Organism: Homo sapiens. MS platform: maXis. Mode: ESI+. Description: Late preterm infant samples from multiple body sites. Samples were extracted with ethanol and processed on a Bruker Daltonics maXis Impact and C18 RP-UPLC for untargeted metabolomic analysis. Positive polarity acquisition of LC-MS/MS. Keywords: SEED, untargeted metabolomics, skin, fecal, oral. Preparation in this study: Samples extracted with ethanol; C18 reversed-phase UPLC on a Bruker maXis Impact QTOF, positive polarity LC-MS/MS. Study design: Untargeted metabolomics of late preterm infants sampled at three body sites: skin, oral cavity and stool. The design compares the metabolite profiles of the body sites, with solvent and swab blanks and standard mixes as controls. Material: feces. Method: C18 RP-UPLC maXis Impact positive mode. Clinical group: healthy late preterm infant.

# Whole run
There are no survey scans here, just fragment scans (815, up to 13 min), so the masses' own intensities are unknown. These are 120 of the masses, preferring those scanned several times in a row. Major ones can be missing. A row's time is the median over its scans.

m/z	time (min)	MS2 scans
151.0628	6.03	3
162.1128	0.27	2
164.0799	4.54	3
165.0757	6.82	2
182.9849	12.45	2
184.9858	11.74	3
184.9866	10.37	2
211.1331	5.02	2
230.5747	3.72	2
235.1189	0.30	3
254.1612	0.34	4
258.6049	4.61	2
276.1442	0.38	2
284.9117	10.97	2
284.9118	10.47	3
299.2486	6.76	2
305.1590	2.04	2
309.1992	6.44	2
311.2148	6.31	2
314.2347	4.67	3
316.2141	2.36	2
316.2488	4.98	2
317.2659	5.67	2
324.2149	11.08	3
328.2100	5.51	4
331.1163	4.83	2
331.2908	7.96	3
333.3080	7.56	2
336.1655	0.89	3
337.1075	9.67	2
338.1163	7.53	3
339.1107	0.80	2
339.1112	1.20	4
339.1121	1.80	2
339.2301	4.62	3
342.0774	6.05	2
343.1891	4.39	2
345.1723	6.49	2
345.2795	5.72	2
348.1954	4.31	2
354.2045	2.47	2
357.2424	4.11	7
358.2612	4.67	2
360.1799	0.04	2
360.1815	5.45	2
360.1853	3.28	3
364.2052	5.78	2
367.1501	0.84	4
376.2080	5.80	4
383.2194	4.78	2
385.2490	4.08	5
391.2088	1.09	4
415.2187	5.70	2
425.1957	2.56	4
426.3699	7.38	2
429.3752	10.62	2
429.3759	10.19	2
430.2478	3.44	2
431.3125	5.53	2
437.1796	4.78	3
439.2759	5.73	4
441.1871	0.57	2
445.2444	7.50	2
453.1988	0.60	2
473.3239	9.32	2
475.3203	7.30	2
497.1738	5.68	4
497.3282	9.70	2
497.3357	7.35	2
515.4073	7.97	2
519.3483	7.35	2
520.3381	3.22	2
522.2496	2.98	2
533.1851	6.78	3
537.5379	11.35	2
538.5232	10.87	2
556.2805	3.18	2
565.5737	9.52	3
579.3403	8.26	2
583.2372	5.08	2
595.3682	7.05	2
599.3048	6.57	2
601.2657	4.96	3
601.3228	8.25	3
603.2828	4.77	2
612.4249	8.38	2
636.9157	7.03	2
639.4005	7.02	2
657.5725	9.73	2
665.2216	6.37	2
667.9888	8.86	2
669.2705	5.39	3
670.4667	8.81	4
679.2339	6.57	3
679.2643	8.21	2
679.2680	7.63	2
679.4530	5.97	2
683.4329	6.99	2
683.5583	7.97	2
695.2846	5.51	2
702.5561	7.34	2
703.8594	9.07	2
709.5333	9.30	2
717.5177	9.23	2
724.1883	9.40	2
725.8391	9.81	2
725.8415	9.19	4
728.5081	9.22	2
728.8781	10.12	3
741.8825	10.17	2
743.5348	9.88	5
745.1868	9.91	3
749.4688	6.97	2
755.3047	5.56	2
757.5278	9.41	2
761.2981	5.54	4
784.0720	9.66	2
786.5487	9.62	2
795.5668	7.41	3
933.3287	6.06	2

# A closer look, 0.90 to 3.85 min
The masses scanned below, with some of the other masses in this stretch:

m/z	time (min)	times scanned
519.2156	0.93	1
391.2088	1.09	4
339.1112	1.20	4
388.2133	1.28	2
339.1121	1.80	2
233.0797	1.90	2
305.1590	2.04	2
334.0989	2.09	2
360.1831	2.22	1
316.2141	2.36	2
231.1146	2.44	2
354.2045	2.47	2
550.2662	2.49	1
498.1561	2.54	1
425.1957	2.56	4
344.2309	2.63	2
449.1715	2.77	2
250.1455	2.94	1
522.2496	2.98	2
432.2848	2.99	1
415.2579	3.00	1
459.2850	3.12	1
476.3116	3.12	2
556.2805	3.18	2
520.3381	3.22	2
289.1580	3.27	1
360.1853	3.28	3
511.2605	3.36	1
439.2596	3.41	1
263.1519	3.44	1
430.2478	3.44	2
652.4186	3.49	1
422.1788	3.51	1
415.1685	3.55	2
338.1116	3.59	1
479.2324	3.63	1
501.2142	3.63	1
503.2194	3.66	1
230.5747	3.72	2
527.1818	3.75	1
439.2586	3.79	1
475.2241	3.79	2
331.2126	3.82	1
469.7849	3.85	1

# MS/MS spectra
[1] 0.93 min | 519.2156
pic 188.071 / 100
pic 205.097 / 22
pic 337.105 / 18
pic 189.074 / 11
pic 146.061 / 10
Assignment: Tentative formulas, best first: C26H35N2O7S+ 0.08.

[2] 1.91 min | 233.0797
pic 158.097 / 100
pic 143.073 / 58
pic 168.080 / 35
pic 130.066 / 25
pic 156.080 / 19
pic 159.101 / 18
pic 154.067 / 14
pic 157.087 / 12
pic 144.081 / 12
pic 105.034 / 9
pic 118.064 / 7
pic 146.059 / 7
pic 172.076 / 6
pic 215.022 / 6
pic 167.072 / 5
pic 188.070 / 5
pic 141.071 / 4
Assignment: Composition C11H14NaO4+; not identified further. This ion alone may not settle the call. Some main peaks are unassigned, so the spectrum may be mixed.

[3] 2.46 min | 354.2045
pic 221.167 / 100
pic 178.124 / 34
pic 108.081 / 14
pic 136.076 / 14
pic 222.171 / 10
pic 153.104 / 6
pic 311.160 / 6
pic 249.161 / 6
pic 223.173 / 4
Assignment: Tentative composition C17H28N3O5+.
Assigned peaks: m/z 108.081 C7H10N+ | m/z 136.076 C8H10NO+ | m/z 153.104 C8H13N2O+ | m/z 178.124 C11H16NO+ (loss of C6H12N2O4) | m/z 221.167 C13H21N2O+ (loss of C4H7NO4) | m/z 249.161 C14H21N2O2+ (loss of C3H7NO3) | m/z 311.160 C15H23N2O5+ (loss of C2H5N)

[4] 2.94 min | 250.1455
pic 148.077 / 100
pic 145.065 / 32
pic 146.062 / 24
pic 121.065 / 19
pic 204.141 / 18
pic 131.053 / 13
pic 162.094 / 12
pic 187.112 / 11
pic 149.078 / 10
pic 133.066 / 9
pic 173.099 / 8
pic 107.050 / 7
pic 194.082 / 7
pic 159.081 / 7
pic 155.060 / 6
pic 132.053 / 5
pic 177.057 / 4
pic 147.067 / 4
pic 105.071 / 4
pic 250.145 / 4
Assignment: Tentative composition C14H20NO3+. This scan alone may not settle the call.
Assigned peaks: m/z 105.071 C8H9+ (loss of C6H11NO3) | m/z 107.050 C7H7O+ (loss of C7H13NO2) | m/z 121.065 C8H9O+ (loss of C6H11NO2) | m/z 133.066 C9H9O+ (loss of C5H11NO2) | m/z 145.065 C10H9O+ (loss of C4H11NO2) | m/z 146.062 C9H8NO+ (loss of C5H12O2) | m/z 148.077 C9H10NO+ (loss of C5H10O2) | m/z 159.081 C11H11O+ (loss of C3H9NO2) | m/z 187.112 C13H15O+ (loss of CH5NO2) | m/z 194.082 C10H12NO3+ (loss of C4H8) | m/z 204.141 C13H18NO+ (loss of CH2O2) | m/z 250.145 C14H20NO3+ (precursor)

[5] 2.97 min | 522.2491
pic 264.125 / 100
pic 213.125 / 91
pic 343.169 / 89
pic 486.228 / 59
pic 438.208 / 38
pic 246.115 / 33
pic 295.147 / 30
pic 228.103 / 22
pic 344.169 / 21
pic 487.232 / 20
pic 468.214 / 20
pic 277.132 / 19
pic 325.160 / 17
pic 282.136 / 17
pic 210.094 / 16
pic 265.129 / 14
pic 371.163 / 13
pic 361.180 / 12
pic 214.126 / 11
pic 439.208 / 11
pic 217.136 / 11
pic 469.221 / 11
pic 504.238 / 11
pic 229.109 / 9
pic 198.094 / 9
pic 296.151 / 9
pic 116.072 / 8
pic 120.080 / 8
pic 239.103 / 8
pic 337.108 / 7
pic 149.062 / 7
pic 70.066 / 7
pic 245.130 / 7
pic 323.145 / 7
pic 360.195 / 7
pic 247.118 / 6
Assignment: C25H36N3O9+; most likely C25H35N3O9 as [M+H]+. No structure assigned. This scan alone may not settle the call.
Candidates for C25H35N3O9 [M+H]+, with the chance of each: O=C(CNC(Cc1ccccc1)C(=O)N1CCCC1C(=O)N1CCCC1C(=O)O)C(O)C(O)C(O)CO (in silico), p=0.12 | O=C(O)C1CCCN1C(=O)C1CCCN1C(=O)C(Cc1ccccc1)NCC1(O)OC(CO)C(O)C1O (in silico), p=0.03 | other, p=0.85
Assigned peaks: m/z 70.066 C4H8N+ | m/z 116.072 C5H10NO2+ | m/z 120.080 C8H10N+ | m/z 210.094 C14H12NO+ | m/z 213.125 C10H17N2O3+ | m/z 217.136 C13H17N2O+ | m/z 228.103 C14H14NO2+ | m/z 239.103 C11H15N2O4+ | m/z 245.130 C14H17N2O2+ | m/z 246.115 C14H16NO3+ | m/z 264.125 C14H18NO4+ | m/z 282.136 C14H20NO5+ | m/z 323.145 C12H23N2O8+ (loss of C13H13NO) | m/z 439.208 C21H31N2O8+ (loss of C4H5NO) | m/z 468.214 C25H30N3O6+ (loss of 3 H2O) | m/z 469.221 C22H33N2O9+ (loss of C3H3N) | m/z 486.228 C25H32N3O7+ (loss of 2 H2O) | m/z 504.238 C25H34N3O8+ (loss of H2O)

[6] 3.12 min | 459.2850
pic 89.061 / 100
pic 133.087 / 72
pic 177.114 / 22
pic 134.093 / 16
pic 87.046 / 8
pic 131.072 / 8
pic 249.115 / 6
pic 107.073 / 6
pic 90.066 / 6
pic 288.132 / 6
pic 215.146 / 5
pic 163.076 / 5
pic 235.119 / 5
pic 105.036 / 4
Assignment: Likely decaethylene glycol, OCCOCCOCCOCCOCCOCCOCCOCCOCCOCCO (C20H42O11, [M+H]+). Likely class: Organooxygen compounds.
Candidates for C20H42O11 [M+H]+, with the chance of each: decaethylene glycol, OCCOCCOCCOCCOCCOCCOCCOCCOCCOCCO, p=0.86 | other, p=0.14
Assigned peaks: m/z 87.046 C4H7O2+ | m/z 89.061 C4H9O2+ from *CCOCCO | m/z 131.072 C6H11O3+ | m/z 133.087 C6H13O3+ from *CCOCCOCCO | m/z 163.076 C10H11O2+ | m/z 177.114 C8H17O4+ from *CCOCCOCCOCCO | m/z 235.119 C10H19O6+

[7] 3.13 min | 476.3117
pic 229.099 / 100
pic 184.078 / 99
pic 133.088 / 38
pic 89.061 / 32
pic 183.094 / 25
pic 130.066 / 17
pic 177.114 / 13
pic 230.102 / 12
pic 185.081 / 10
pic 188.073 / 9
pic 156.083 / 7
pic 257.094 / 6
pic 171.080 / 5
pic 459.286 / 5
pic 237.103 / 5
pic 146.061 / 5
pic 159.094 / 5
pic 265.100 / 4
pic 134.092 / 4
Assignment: Appears at about the same time as scan 6, and the two masses fit one molecule, C20H42O11, as [M+H]+ there and [M+NH4]+ here. The ion is then C20H46NO11+.
Assigned peaks: m/z 89.061 C4H9O2+ | m/z 133.088 C6H13O3+ | m/z 156.083 C11H10N+ | m/z 171.080 C12H11O+ | m/z 177.114 C8H17O4+ | m/z 184.078 C12H10NO+ | m/z 188.073 C11H10NO2+

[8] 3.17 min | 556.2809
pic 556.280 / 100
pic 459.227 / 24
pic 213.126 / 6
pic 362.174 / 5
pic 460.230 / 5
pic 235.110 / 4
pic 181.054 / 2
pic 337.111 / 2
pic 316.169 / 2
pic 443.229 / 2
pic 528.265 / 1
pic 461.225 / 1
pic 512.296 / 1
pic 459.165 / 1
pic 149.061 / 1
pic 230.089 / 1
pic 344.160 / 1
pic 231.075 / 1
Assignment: C26H39N5NaO7+; most likely C26H39N5O7 as [M+Na]+. No structure assigned.

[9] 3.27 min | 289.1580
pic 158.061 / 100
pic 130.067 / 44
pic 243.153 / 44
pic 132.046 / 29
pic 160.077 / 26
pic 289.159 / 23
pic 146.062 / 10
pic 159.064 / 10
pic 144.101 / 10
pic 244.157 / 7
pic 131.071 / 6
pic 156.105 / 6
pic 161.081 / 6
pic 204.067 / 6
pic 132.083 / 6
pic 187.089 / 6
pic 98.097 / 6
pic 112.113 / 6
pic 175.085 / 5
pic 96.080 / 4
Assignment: C16H21N2O3+; most likely C16H20N2O3 as [M+H]+. No structure assigned. Likely class: Carboxylic acids and derivatives.
Assigned peaks: m/z 96.080 C6H10N+ (loss of C10H11NO3) | m/z 98.097 C6H12N+ (loss of C10H9NO3) | m/z 112.113 C7H14N+ (loss of C9H7NO3) | m/z 130.067 C9H8N+ (loss of C7H13NO3) | m/z 132.046 C8H6NO+ (loss of C8H15NO2) | m/z 132.083 C9H10N+ (loss of C7H11NO3) | m/z 144.101 C7H14NO2+ (loss of C9H7NO) | m/z 158.061 C10H8NO+ (loss of C6H13NO2) | m/z 160.077 C10H10NO+ (loss of C6H11NO2) | m/z 204.067 C11H10NO3+ (loss of C5H11N)

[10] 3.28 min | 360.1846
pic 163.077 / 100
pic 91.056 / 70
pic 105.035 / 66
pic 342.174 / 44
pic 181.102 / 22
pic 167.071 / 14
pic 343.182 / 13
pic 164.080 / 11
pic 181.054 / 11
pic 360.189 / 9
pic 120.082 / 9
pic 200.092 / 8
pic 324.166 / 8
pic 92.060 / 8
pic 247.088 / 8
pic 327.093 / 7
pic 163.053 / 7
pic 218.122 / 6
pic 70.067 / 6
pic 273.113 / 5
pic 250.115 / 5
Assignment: C20H26NO5+; most likely C20H25NO5 as [M+H]+. No structure assigned. This scan alone may not settle the call.
Candidates for C20H25NO5 [M+H]+, with the chance of each: 2-[(dibenzylamino)methyl]oxane-2,3,4,5-tetrol, OC1COC(O)(CN(Cc2ccccc2)Cc2ccccc2)C(O)C1O, p=0.19 | 1-(dibenzylamino)-3,4,5,6-tetrahydroxyhexan-2-one, O=C(CN(Cc1ccccc1)Cc1ccccc1)C(O)C(O)C(O)CO, p=0.07 | CC1C(=O)OC2OC3(C)CCC4N(Cc5ccccc5)CCC1C24OO3, p=0.05 | 3-(dibenzylamino)-6-(hydroxymethyl)oxane-2,4,5-triol, OCC1OC(O)C(N(Cc2ccccc2)Cc2ccccc2)C(O)C1O, p=0.04 | other, p=0.65
Assigned peaks: m/z 70.067 C4H8N+ | m/z 91.056 C7H7+ | m/z 105.035 C7H5O+ | m/z 120.082 C8H10N+ | m/z 163.053 C13H7+ | m/z 163.077 C10H11O2+ (loss of C10H15NO3) | m/z 167.071 C9H11O3+ (loss of C11H15NO2) | m/z 181.102 C14H13+ (loss of C6H13NO5) | m/z 200.092 C9H14NO4+ (loss of C11H12O) | m/z 273.113 C16H17O4+ (loss of C4H9NO) | m/z 342.174 C20H24NO4+ (loss of H2O)

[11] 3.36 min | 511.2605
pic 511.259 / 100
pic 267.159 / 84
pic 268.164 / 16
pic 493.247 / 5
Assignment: Tentative formulas, best first: C32H35N2O4+ 0.62; C20H39N4O11+ 0.15. If right, neutral C32H34N2O4, [M+H]+. Under C32H35N2O4+: fragments: 493.247 C32H33N2O3+, 267.159 C15H23O4+.

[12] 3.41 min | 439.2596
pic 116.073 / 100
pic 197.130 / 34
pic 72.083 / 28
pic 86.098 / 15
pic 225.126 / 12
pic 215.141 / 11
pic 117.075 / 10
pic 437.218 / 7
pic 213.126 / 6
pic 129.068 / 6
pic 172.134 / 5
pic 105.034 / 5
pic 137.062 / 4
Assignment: Tentative composition C21H35N4O6+. This scan alone may not settle the call. Some main peaks are unassigned, so the spectrum may be mixed.

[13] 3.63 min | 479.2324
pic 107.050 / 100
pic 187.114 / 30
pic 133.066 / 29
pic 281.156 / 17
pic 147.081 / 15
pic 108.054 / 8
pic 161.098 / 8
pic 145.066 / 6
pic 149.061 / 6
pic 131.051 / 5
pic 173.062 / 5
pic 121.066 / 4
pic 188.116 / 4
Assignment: [M+H]+ of C25H34O9; a weak lead is OCC1OC(OC(CCc2ccc(O)cc2)CC(O)CCc2ccc(O)cc2)C(O)C(O)C1O or something close to it. Likely class: Diarylheptanoids.
Candidates for C25H34O9 [M+H]+, with the chance of each: OCC1OC(OC(CCc2ccc(O)cc2)CC(O)CCc2ccc(O)cc2)C(O)C(O)C1O, p=0.32 | OCC1OC(OC(CCc2ccc(O)cc2)C(O)CCCc2ccc(O)cc2)C(O)C(O)C1O, p=0.04 | other, p=0.64
Assigned peaks: m/z 107.050 C7H7O+ | m/z 121.066 C8H9O+ | m/z 131.051 C9H7O+ | m/z 133.066 C9H9O+ | m/z 145.066 C10H9O+ | m/z 147.081 C10H11O+ | m/z 149.061 C9H9O2+ | m/z 187.114 C13H15O+ | m/z 281.156 C19H21O2+ (loss of C6H14O7)

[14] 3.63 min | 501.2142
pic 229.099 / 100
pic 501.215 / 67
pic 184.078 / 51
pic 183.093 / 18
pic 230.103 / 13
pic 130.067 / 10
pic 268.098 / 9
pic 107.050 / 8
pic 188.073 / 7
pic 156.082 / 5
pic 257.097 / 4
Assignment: Elutes with scan 13, and the two masses fit one molecule, C25H34O9, as [M+H]+ there and [M+Na]+ here. The ion is then C25H34NaO9+.
Candidates for C25H34O9 [M+Na]+, with the chance of each: OCC1OC(OC(CCc2ccc(O)cc2)CC(O)CCc2ccc(O)cc2)C(O)C(O)C1O, p=0.32 | other, p=0.68
Assigned peaks: m/z 107.050 C7H7O+ | m/z 257.097 C19H13O+ | m/z 501.215 C25H34NaO9+ (precursor)

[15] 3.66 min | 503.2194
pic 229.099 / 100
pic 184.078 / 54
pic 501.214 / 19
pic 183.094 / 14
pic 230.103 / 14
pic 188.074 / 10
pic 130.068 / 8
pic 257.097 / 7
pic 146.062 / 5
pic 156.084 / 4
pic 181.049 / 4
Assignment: C24H31N4O8+; most likely C24H30N4O8 as [M+H]+. No structure assigned.

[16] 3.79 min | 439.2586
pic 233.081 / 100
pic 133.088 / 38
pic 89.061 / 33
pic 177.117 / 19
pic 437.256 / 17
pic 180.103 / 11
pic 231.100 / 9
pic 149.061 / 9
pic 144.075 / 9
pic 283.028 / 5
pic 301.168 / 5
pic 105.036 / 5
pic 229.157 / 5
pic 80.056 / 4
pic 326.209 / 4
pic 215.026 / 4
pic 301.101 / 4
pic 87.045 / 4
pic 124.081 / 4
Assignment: Fragments with one fitting formula: 144.075 C5H10N3O2+, 89.061 C4H9O2+. Often a marker: 89.061 (polyethylene glycol unit); isomers are possible.

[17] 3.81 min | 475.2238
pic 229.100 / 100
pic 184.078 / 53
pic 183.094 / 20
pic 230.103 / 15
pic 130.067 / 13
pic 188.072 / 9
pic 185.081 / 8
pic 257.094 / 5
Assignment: Tentative composition C23H31N4O7+.
Assigned peaks: m/z 130.067 C9H8N+ | m/z 183.094 C12H11N2+ | m/z 184.078 C12H10NO+ | m/z 188.072 C11H10NO2+

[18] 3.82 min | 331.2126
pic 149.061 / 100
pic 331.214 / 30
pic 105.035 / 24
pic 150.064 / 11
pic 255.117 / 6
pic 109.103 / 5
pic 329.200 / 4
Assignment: Tentative formulas, best first: C18H27N4O2+ 0.11.

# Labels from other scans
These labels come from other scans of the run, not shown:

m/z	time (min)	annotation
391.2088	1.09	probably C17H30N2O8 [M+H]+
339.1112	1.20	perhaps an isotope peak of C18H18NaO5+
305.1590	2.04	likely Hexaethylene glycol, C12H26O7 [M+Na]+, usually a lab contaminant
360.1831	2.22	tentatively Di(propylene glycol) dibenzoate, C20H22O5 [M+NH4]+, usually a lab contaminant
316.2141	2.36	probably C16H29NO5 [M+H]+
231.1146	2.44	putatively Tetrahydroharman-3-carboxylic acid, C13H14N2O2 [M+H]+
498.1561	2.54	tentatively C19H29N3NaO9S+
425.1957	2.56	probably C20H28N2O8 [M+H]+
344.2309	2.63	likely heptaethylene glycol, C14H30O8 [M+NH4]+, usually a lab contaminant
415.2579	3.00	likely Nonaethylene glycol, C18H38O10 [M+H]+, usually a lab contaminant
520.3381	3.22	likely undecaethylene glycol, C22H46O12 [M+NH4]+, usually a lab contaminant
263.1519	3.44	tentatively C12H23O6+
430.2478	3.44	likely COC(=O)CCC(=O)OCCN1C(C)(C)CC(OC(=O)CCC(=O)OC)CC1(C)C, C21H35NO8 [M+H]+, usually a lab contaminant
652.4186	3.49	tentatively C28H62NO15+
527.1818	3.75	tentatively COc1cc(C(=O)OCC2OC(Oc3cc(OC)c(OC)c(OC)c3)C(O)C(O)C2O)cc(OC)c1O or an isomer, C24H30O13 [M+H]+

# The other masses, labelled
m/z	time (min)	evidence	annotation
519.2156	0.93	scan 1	unlabelled
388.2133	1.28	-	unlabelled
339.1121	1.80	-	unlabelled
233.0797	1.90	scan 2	probably C11H14NaO4+ (the spectrum may be mixed)
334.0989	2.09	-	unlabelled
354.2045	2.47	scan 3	tentatively C17H28N3O5+
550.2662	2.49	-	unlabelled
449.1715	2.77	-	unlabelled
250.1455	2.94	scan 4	tentatively C14H20NO3+
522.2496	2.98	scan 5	probably C25H35N3O9 [M+H]+
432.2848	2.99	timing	probably [M+NH4]+ of the molecule that gives 415.2579 (likely Nonaethylene glycol), usually a lab contaminant
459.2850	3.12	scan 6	likely decaethylene glycol, C20H42O11 [M+H]+, usually a lab contaminant
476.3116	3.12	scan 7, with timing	probably [M+NH4]+ of the molecule that gives 459.2850 (likely decaethylene glycol), usually a lab contaminant
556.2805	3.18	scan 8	probably C26H39N5O7 [M+Na]+
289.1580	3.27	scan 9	probably C16H20N2O3 [M+H]+
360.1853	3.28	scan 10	probably C20H25NO5 [M+H]+
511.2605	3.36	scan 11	unlabelled
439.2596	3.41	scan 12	tentatively C21H35N4O6+ (the spectrum may be mixed)
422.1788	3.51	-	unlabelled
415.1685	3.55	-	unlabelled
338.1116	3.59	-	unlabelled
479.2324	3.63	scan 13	tentatively OCC1OC(OC(CCc2ccc(O)cc2)CC(O)CCc2ccc(O)cc2)C(O)C(O)C1O or an isomer, C25H34O9 [M+H]+
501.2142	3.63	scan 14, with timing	probably [M+Na]+ of the molecule that gives 479.2324 (C25H34O9)
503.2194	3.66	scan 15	probably C24H30N4O8 [M+H]+
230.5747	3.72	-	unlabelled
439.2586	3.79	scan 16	unlabelled
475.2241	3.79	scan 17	tentatively C23H31N4O7+
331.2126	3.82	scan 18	unlabelled
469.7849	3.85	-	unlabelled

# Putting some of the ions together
- At 3.00 min, 2 masses probably come from one molecule, likely Nonaethylene glycol (C18H38O10), usually a lab contaminant: 415.2579 [M+H]+ and 432.2848 [M+NH4]+.
- At 3.12 min, 2 masses probably come from one molecule, likely decaethylene glycol (C20H42O11), usually a lab contaminant: 459.2850 [M+H]+ and 476.3116 [M+NH4]+.
- At 3.63 min, 2 masses probably come from one molecule, tentatively OCC1OC(OC(CCc2ccc(O)cc2)CC(O)CCc2ccc(O)cc2)C(O)C(O)C1O or an isomer (C25H34O9): 479.2324 [M+H]+ and 501.2142 [M+Na]+.